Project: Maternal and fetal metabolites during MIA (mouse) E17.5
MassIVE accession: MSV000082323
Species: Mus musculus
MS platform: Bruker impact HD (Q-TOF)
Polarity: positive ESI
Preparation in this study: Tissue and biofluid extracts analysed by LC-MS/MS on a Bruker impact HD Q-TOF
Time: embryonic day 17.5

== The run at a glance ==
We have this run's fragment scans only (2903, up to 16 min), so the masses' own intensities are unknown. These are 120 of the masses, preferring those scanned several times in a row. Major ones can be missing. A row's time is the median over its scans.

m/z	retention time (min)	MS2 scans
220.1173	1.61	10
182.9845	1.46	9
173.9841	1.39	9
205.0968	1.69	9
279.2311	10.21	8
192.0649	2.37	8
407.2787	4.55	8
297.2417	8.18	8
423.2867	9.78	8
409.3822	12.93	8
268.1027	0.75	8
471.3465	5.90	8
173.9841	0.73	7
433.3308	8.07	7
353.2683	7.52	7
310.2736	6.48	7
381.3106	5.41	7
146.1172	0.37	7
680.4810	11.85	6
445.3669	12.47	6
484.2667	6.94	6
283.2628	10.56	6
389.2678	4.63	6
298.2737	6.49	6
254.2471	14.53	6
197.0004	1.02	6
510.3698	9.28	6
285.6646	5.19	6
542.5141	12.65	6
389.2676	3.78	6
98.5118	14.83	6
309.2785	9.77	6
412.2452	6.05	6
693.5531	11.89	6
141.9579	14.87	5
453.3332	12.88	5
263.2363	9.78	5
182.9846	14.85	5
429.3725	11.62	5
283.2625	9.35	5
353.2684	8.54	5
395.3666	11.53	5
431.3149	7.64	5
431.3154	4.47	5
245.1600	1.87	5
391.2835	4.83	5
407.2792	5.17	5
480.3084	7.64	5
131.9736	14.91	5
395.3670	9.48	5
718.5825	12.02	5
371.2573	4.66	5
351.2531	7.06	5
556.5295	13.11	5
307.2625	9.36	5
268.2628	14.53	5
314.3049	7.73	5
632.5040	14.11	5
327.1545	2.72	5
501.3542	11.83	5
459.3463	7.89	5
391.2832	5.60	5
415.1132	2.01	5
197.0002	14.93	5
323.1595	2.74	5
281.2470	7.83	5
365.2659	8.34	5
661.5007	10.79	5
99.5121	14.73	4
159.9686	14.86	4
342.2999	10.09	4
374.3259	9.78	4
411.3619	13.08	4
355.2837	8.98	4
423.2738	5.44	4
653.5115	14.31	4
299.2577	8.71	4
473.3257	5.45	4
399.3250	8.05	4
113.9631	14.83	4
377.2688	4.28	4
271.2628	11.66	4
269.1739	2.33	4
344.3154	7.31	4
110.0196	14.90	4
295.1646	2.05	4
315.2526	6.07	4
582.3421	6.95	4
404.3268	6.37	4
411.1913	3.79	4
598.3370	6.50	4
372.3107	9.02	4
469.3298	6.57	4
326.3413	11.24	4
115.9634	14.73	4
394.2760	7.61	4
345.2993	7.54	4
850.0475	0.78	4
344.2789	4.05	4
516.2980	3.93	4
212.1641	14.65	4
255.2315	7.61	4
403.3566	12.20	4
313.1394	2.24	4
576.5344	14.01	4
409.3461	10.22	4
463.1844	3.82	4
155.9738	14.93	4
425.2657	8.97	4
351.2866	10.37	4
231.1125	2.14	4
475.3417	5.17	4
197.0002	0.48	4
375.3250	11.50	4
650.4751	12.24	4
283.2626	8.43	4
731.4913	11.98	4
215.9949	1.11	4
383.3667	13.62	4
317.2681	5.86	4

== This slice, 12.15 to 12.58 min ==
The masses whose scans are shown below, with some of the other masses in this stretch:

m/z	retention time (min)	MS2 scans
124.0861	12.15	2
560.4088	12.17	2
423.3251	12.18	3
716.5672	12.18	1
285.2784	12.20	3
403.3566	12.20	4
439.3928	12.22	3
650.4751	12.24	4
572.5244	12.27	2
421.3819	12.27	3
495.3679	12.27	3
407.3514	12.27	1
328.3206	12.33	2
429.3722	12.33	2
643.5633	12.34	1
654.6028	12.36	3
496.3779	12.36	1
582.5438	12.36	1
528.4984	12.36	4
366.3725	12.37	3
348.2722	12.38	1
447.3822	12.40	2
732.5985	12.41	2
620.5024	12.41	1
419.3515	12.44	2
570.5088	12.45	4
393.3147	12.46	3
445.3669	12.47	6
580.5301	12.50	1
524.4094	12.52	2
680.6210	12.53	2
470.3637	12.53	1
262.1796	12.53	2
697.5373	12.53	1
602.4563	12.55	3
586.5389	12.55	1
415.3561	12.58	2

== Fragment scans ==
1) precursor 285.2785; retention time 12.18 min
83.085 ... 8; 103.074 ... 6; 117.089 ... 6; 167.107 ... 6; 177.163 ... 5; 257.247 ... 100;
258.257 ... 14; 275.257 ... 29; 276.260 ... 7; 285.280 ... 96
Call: Mass differences fit C2H4 to 257.247. Low-mass fragments fit 83.085 C6H11+. Ranked ion formulas (unconfirmed): C18H37O2+, score 0.20.

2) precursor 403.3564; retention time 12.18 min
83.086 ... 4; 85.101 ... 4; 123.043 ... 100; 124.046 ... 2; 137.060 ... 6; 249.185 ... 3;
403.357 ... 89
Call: Ion formula probably C27H47O2+. This scan alone may not settle the call.
Peak assignments:
  403.357 precursor
  137.060 C8H9O2+
  123.043 C7H7O2+

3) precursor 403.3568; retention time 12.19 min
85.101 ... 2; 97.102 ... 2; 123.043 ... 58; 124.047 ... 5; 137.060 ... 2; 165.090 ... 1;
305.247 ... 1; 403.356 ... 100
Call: Ion formula probably C27H47O2+. This scan alone may not settle the call.
Peak assignments:
  403.356 precursor
  123.043 C7H7O2+

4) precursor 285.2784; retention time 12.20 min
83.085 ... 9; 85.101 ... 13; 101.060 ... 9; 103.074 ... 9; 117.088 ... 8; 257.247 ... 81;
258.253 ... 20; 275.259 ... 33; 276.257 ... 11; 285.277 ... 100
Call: Likely ethyl hexadecanoate, CCCCCCCCCCCCCCCC(=O)OCC or a close isomer (C18H36O2, [M+H]+). Likely class: Fatty Acyls.
Peak assignments:
  285.277 precursor
  257.247 C16H33O2+ (C2H4 lost)
  103.074 C5H11O2+
  101.060 C5H9O2+
  85.101 C6H13+
  83.085 C6H11+
Ranked candidates for C18H36O2 [M+H]+:
  0.35 ethyl hexadecanoate, CCCCCCCCCCCCCCCC(=O)OCC
  0.12 stearic acid, CCCCCCCCCCCCCCCCCC(=O)O
  0.03 Palmityl acetate, CCCCCCCCCCCCCCCCOC(C)=O
  0.50 not listed

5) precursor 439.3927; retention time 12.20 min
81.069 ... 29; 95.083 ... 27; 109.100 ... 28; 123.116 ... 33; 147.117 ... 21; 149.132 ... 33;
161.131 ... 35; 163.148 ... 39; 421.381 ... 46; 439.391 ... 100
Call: Composition C31H51O+; not identified further.

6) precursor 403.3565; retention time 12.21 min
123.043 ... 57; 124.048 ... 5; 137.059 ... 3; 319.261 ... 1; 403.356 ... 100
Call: Ion C27H47O2+, likely [M+H]+ of C27H46O2; structure open.
Peak assignments:
  403.356 precursor
  137.059 C8H9O2+
  123.043 C7H7O2+
Ranked candidates for C27H46O2 [M+H]+:
  0.14 CCCCCCCCCCCCCCCCCCCCCC1=CC(=O)C=CC1=O (in silico)
  0.06 2-henicos-1-enylbenzene-1,3-diol, CCCCCCCCCCCCCCCCCCCC=Cc1c(O)cccc1O
  0.80 not listed

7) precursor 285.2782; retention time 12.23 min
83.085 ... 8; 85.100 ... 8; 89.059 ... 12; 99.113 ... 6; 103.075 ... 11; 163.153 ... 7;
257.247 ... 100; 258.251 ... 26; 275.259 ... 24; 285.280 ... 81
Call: Mass differences fit C2H4 to 257.247. Low-mass fragments fit 103.075 C5H11O2+, 89.059 C4H9O2+, 83.085 C6H11+. Ranked ion formulas (unconfirmed): C18H37O2+, score 0.31.

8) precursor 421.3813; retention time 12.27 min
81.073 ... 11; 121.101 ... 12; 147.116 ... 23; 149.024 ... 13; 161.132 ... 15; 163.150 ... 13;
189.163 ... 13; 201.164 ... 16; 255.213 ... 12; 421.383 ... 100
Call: Ion formula probably C31H49+. Another ion of the same compound would help confirm this.

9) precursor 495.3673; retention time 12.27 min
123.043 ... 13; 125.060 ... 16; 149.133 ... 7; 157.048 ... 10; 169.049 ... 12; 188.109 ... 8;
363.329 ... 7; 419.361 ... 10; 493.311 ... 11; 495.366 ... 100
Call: Ion formula probably C29H51O6+.

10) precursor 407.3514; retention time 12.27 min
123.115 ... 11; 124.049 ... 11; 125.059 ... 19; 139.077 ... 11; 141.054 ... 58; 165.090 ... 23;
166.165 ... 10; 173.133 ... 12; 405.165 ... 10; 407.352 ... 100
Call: Ion formula probably C26H47O3+.
Peak assignments:
  407.352 precursor
  173.133 C13H17+
  165.090 C10H13O2+
  141.054 C7H9O3+
  125.059 C7H9O2+
Ranked candidates for C26H46O3 [M+H]+:
  0.14 3-[(E)-docos-1-enyl]oxolane-2,5-dione, CCCCCCCCCCCCCCCCCCCCC=CC1CC(=O)OC1=O
  0.86 not listed

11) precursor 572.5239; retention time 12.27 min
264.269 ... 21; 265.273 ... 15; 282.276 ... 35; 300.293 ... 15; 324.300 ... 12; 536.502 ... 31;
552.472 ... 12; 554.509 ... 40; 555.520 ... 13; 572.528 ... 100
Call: Mass differences fit 2 H2O to 536.502.

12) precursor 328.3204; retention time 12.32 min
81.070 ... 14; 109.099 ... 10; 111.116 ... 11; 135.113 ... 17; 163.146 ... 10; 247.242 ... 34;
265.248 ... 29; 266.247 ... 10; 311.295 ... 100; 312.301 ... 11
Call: Composition C20H42NO2+; not identified further.

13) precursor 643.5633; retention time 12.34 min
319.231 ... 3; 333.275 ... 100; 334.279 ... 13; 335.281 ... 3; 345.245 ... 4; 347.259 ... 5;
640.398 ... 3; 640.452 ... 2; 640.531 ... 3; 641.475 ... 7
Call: Lipid FA 18:1 ethyl ester (C20H38O2, [2M+Na]+); chains and positions are not fixed. Another ion of the same compound would help confirm this.
Peak assignments:
  333.275 C20H38NaO2+

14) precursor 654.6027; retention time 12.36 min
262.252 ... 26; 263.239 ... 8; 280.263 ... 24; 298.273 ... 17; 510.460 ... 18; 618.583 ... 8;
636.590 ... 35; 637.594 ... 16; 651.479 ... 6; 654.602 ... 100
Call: Ion C40H80NO5+, likely [M+H]+ of C40H79NO5; structure open. Likely class: Sphingolipids.
Peak assignments:
  654.602 precursor
  636.590 C40H78NO4+ (H2O lost)
  298.273 C18H36NO2+
  280.263 C18H34NO+
  262.252 C18H32N+

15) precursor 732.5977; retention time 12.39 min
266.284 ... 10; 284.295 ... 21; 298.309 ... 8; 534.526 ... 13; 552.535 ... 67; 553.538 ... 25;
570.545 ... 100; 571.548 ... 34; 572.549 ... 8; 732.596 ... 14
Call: Ion C41H82NO9+, likely [M+H]+ of C41H81NO9; structure open. Likely class: Sphingolipids.
Peak assignments:
  732.596 precursor
  570.545 C35H72NO4+
  552.535 C35H70NO3+
  298.309 C19H40NO+
  266.284 C18H36N+

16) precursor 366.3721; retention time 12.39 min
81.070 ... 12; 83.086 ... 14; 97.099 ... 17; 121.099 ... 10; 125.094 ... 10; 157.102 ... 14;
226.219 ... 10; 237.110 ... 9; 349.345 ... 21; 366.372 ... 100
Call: Composition C24H48NO+; not identified further.

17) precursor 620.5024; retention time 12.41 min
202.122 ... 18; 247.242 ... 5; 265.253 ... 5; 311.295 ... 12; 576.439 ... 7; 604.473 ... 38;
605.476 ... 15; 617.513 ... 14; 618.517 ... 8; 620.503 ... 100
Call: Ranked ion formulas (unconfirmed): C41H66NO3+, score 0.67. Under C41H66NO3+: fragments: 604.473 C40H62NO3+, 576.439 C38H58NO3+, 311.295 C20H39O2+, 247.242 C18H31+, 202.122 C13H16NO+.

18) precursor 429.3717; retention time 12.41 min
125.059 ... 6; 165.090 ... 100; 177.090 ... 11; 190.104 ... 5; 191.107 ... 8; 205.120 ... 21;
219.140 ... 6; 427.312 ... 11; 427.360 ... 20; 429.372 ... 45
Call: Ion formula probably C29H49O2+.
Peak assignments:
  429.372 precursor
  177.090 C11H13O2+
  165.090 C10H13O2+
  125.059 C7H9O2+

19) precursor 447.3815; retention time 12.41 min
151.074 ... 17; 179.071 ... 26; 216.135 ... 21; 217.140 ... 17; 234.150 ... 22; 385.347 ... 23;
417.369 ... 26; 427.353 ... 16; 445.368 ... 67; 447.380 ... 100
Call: Ion formula probably C29H51O3+.

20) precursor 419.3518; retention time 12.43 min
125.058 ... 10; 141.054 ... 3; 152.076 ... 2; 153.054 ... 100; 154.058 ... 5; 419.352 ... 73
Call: Ion C27H47O3+, likely [M+H]+ of C27H46O3; structure open.
Peak assignments:
  419.352 precursor
  153.054 C8H9O3+
  125.058 C7H9O2+
Ranked candidates for C27H46O3 [M+H]+:
  0.08 CCCCCCCCCCCCCCCCCCCCC1=CC(=O)C=C(OC)C1=O (in silico)
  0.04 COc1c(O)cc(O)cc1CCC(C)CCCC(C)CCCC(C)CCC=C(C)C
  0.88 not listed

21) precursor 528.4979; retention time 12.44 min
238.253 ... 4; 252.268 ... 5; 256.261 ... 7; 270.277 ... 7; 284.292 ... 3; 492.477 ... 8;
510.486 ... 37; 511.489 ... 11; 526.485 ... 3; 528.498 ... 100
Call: Ion C32H66NO4+, likely [M+H]+ of C32H65NO4; structure open. Likely class: Sphingolipids.
Peak assignments:
  528.498 precursor
  510.486 C32H64NO3+ (H2O lost)
  492.477 C32H62NO2+ (2 H2O lost)
  270.277 C17H36NO+
  252.268 C17H34N+
  238.253 C16H32N+

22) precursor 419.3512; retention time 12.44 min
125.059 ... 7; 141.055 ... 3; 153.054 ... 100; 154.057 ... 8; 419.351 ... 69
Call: Ion C27H47O3+, likely [M+H]+ of C27H46O3; structure open.
Peak assignments:
  419.351 precursor
  153.054 C8H9O3+
  125.059 C7H9O2+
Ranked candidates for C27H46O3 [M+H]+:
  0.08 CCCCCCCCCCCCCCCCCCCCC1=CC(=O)C=C(OC)C1=O (in silico)
  0.04 COc1c(O)cc(O)cc1CCC(C)CCCC(C)CCCC(C)CCC=C(C)C
  0.88 not listed

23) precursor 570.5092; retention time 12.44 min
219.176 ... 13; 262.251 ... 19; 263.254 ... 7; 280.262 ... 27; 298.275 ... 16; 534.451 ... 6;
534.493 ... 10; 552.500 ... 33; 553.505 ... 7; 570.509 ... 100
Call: Composition C34H68NO5+; not identified further. This scan alone may not settle the call.

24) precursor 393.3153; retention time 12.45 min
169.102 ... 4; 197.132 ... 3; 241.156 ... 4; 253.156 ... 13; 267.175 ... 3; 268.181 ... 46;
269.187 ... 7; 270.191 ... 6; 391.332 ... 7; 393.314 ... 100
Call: Ion formula probably C28H41O+. This scan alone may not settle the call.
Peak assignments:
  393.314 precursor
  268.181 C19H24O+•
  253.156 C18H21O+
  197.132 C15H17+

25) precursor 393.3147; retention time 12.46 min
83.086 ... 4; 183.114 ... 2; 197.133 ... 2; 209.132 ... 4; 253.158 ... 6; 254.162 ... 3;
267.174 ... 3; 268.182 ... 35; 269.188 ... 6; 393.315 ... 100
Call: Ion formula probably C28H41O+. This scan alone may not settle the call.
Peak assignments:
  393.315 precursor
  268.182 C19H24O+•
  267.174 C19H23O+
  253.158 C18H21O+
  209.132 C16H17+
  83.086 C6H11+

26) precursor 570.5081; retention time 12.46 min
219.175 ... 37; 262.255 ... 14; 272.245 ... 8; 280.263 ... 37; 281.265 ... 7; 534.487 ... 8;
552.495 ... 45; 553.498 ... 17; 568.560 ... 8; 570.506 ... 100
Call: Likely the lipid Cer 34:1;O4 (C34H67NO5, [M+H]+).

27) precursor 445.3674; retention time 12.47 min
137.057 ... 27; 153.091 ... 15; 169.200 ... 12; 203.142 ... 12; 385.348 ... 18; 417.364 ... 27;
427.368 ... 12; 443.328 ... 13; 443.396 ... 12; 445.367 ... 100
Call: Ion formula probably C29H49O3+. This scan alone may not settle the call.

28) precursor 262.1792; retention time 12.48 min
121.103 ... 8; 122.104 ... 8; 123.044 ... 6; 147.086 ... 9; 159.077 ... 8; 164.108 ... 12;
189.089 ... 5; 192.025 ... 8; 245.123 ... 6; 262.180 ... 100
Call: Ion formula probably C16H24NO2+. This scan alone may not settle the call.

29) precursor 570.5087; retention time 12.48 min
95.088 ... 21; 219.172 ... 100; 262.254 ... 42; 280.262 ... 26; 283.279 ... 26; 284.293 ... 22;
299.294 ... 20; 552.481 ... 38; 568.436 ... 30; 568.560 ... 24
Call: Ion formula probably C34H68NO5+.

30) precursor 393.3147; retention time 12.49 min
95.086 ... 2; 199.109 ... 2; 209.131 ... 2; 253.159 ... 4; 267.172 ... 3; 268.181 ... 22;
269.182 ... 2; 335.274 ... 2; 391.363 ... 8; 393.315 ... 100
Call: Ion formula probably C28H41O+.
Peak assignments:
  393.315 precursor
  268.181 C19H24O+•
  267.172 C19H23O+
  209.131 C16H17+

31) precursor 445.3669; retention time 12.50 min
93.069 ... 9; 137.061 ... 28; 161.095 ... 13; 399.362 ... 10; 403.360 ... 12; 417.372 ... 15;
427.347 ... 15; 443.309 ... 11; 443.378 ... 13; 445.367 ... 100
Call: Ion formula probably C29H49O3+.

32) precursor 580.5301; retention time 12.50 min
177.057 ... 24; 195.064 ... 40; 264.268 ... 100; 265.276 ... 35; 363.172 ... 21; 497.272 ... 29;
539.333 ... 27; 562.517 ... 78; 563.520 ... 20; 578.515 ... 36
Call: Ion C36H70NO4+, likely [M+H]+ of C36H69NO4; structure open.

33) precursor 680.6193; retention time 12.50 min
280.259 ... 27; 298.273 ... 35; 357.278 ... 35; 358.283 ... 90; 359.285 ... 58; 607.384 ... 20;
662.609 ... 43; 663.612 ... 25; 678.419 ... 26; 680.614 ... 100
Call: Ion formula probably C42H82NO5+.

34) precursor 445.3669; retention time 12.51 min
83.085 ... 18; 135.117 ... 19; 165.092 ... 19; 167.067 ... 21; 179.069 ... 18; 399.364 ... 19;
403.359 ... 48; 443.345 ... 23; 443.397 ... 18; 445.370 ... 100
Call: Low-mass fragments fit 83.085 C6H11+.

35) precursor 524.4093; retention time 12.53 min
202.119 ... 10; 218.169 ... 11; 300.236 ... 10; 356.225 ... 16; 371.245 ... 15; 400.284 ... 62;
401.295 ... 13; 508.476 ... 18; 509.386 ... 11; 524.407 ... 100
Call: Ion formula probably C34H54NO3+.

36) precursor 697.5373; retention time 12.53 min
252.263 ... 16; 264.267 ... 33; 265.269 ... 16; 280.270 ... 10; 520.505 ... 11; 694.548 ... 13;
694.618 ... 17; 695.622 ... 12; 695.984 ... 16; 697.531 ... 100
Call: Ion formula probably C42H74NaO6+. Another ion of the same compound would help confirm this.

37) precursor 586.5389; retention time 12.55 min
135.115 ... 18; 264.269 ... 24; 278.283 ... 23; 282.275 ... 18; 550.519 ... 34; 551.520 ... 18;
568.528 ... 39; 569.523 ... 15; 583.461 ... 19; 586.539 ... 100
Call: Likely the lipid Cer 35:0;O4 (C35H71NO5, [M+H]+).

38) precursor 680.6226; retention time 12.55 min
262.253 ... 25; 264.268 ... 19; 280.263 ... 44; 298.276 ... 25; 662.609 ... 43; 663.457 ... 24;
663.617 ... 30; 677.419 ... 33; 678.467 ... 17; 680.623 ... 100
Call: Mass differences fit H2O to 662.609.

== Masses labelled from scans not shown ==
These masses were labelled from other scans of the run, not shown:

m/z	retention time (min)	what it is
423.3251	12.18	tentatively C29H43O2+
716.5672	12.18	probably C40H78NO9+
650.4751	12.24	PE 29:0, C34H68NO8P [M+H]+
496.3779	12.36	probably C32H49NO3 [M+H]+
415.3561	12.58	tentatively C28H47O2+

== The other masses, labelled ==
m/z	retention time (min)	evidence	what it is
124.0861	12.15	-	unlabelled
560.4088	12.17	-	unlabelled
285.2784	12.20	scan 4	likely ethyl hexadecanoate or an isomer, C18H36O2 [M+H]+
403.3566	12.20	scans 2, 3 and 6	probably C27H46O2 [M+H]+
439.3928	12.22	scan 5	probably C31H51O+
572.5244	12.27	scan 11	unlabelled
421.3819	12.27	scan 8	tentatively C31H49+
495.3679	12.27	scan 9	tentatively C29H51O6+
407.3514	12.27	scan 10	tentatively C26H47O3+
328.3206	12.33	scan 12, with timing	probably [M+NH4]+ of the molecule that gives 643.5633 (likely FA 18:1 ethyl ester)
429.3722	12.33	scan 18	tentatively C29H49O2+
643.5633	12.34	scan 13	likely FA 18:1 ethyl ester, C20H38O2 [2M+Na]+
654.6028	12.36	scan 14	probably C40H79NO5 [M+H]+
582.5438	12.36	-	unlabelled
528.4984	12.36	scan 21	probably C32H65NO4 [M+H]+
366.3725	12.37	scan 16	probably C24H48NO+
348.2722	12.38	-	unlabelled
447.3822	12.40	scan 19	tentatively C29H51O3+
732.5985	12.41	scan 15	probably C41H81NO9 [M+H]+
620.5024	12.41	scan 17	unlabelled
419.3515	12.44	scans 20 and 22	probably C27H46O3 [M+H]+
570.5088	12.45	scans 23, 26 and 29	likely Cer 34:1;O4, C34H67NO5 [M+H]+
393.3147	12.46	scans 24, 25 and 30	tentatively C28H41O+
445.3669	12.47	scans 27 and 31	tentatively C29H49O3+
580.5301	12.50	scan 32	probably C36H69NO4 [M+H]+
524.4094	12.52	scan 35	tentatively C34H54NO3+
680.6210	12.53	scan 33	tentatively C42H82NO5+
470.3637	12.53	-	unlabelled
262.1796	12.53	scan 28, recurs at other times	tentatively C16H24NO2+ (perhaps background, or a peak's tail)
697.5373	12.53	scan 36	tentatively C42H74NaO6+
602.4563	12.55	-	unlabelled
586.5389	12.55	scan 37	likely Cer 35:0;O4, C35H71NO5 [M+H]+

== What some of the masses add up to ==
- At 12.34 min, 2 masses probably come from one molecule, likely FA 18:1 ethyl ester (C20H38O2): 643.5633 [2M+Na]+ and 328.3206 [M+NH4]+.